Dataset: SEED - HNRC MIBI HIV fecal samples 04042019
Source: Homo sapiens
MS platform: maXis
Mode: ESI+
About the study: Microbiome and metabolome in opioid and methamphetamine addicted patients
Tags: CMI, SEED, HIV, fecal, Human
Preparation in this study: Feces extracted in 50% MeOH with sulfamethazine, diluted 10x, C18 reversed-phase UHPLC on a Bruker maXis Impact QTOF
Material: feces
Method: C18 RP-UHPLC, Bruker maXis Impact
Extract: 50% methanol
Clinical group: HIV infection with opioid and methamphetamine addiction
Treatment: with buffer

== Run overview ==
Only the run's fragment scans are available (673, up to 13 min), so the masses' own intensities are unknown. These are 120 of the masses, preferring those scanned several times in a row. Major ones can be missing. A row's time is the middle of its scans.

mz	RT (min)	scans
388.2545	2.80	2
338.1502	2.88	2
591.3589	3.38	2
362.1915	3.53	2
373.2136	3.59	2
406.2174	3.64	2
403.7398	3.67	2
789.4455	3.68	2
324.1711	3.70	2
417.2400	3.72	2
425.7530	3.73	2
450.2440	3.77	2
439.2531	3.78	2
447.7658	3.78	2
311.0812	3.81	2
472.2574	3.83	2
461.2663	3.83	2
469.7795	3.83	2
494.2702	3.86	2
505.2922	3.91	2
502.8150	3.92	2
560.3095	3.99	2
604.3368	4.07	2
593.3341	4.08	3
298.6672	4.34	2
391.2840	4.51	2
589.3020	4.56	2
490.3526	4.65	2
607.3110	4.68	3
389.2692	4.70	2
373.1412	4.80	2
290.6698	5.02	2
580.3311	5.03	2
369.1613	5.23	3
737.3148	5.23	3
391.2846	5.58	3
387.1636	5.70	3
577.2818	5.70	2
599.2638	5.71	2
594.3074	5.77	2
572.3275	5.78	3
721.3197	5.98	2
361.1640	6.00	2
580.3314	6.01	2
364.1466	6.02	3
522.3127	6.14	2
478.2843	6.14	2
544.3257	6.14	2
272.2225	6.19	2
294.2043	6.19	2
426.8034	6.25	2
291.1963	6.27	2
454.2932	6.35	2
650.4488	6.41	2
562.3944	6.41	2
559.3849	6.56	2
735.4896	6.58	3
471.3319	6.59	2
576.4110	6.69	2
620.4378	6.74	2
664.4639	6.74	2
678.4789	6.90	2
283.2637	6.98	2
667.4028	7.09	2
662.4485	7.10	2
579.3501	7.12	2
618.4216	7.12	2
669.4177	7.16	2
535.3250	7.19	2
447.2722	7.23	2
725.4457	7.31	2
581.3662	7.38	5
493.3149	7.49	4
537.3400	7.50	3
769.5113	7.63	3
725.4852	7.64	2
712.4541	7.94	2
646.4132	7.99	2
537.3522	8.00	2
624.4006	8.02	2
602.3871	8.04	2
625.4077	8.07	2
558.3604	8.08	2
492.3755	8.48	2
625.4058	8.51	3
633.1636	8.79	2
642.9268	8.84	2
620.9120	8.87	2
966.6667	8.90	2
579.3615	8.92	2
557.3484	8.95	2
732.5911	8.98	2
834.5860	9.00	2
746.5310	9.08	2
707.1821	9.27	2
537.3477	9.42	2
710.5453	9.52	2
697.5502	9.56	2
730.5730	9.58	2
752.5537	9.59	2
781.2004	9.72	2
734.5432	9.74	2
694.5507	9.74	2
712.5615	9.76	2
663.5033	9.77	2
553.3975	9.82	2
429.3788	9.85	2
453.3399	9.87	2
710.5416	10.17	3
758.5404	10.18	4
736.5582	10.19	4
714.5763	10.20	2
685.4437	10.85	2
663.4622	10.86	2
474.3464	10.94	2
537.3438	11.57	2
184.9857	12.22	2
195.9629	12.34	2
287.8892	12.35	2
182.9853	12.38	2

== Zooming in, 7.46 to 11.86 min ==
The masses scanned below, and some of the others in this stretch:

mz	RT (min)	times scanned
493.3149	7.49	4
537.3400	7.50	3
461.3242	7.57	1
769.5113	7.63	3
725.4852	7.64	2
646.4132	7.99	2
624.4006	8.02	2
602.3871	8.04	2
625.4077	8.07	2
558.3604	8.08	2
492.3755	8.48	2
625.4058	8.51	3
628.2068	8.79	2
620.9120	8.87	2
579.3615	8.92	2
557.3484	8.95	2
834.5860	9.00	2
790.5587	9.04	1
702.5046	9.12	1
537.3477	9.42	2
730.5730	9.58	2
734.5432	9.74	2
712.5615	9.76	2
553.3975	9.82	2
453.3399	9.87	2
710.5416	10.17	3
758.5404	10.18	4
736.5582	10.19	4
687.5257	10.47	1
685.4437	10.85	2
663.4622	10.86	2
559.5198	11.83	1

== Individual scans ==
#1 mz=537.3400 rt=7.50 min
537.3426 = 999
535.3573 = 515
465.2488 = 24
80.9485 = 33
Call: Ion formula probably C28H50NaO8+. This ion alone may not settle the call.

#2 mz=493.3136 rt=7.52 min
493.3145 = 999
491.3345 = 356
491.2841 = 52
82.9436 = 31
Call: Ion formula probably C26H46NaO7+. This ion alone may not settle the call.

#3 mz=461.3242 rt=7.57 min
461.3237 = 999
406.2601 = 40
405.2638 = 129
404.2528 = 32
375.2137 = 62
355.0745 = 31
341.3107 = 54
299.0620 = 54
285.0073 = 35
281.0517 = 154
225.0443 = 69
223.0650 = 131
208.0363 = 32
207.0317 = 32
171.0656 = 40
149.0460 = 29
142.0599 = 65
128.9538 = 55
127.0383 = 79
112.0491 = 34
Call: Fragments with one fitting formula: 171.0656 C8H11O4+, 149.0460 C6H5N4O+.

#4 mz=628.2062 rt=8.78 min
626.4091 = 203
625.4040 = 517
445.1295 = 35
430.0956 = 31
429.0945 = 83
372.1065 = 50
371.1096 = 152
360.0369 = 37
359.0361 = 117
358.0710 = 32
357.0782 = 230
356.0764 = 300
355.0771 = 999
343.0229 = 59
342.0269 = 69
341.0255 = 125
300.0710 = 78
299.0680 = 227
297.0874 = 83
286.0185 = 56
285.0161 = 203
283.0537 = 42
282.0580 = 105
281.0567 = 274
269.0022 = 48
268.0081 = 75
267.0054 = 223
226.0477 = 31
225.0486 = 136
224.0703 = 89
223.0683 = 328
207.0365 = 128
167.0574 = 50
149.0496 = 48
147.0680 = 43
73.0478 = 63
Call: Likely siloxane background ion.

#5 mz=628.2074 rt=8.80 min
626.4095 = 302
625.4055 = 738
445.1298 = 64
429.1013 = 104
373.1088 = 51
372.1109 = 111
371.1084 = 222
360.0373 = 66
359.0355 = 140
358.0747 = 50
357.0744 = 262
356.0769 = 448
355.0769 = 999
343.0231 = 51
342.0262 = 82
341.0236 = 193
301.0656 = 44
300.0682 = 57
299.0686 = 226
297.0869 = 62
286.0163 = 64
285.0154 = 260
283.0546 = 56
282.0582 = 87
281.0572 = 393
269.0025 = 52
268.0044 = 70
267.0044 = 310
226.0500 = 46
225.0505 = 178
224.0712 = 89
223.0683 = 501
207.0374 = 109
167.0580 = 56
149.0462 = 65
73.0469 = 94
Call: Likely siloxane background ion.

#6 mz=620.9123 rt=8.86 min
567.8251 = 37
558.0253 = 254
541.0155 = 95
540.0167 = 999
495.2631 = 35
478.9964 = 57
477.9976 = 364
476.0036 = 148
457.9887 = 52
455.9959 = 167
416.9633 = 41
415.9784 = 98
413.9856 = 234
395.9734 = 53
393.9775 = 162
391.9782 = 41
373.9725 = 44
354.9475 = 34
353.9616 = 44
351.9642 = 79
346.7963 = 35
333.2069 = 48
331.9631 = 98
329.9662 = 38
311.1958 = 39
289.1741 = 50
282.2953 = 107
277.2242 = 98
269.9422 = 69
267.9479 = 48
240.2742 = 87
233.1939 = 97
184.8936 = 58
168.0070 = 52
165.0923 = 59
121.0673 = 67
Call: Likely inorganic or metal-containing ion.

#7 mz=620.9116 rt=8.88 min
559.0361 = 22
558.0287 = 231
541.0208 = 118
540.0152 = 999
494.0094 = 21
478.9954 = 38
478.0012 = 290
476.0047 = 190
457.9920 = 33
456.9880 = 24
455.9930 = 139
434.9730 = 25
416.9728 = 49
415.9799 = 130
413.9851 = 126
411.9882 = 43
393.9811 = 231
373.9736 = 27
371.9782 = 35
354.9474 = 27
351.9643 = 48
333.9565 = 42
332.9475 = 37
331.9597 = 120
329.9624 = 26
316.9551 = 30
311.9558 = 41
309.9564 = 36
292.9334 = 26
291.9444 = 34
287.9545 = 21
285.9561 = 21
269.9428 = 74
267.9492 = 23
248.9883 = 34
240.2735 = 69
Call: Likely inorganic or metal-containing ion. A better scan would help confirm this.

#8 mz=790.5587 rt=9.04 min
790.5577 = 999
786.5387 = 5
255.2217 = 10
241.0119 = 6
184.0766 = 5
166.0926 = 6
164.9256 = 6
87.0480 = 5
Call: Ion formula probably C42H81NO10P+. A better scan would help confirm this.

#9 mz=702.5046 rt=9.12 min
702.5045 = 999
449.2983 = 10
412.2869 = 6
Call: Ion formula probably C38H73NO8P+. A better scan would help confirm this.

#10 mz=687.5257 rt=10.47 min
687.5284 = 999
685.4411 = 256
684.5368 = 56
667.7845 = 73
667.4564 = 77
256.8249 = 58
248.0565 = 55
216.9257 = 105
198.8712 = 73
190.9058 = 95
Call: Likely inorganic or metal-containing ion.

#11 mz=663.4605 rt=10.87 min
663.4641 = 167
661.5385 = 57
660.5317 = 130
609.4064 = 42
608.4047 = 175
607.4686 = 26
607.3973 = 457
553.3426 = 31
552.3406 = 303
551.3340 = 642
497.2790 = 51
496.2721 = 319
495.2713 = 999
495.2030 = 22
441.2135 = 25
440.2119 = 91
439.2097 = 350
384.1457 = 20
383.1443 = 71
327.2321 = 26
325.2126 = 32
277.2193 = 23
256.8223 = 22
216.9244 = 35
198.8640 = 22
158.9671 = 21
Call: Losses from the precursor: C4H8 to 607.3973. Formula candidates: C35H68O9P+, score 0.57. The first would be C35H67O9P as [M+H]+. If C35H68O9P+: fragments: 607.3973 C31H60O9P+, 551.3340 C27H52O9P+, 495.2713 C23H44O9P+, 439.2097 C19H36O9P+.

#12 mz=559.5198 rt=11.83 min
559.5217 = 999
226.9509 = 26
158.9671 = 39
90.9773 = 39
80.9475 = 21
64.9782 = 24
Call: Likely inorganic or metal-containing ion. A better scan would help confirm this.

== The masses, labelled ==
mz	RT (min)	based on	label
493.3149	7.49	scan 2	tentatively C26H46NaO7+
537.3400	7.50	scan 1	tentatively C28H50NaO8+
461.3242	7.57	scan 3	unknown
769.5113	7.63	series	probably an ethoxylated polymer, in a series with steps of C2H4O
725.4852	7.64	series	probably an ethoxylated polymer, in a series with steps of C2H4O
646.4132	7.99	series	probably an ethoxylated polymer, in a series with steps of C2H4O
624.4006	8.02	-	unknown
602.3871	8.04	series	probably an ethoxylated polymer, in a series with steps of C2H4O
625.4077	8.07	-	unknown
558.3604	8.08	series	probably an ethoxylated polymer, in a series with steps of C2H4O
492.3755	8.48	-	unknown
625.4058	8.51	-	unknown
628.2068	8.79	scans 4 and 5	probably a siloxane background ion
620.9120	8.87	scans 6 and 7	probably an inorganic or metal-containing ion
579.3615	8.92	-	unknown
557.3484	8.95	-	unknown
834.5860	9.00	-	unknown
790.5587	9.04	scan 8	tentatively C42H81NO10P+
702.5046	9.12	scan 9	tentatively C38H73NO8P+
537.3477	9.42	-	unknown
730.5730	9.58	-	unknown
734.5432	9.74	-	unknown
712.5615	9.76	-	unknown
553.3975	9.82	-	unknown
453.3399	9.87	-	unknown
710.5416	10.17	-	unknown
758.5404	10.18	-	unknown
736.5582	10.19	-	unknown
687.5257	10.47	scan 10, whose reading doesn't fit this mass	unknown
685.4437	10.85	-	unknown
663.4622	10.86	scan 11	unknown
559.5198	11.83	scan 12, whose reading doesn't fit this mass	unknown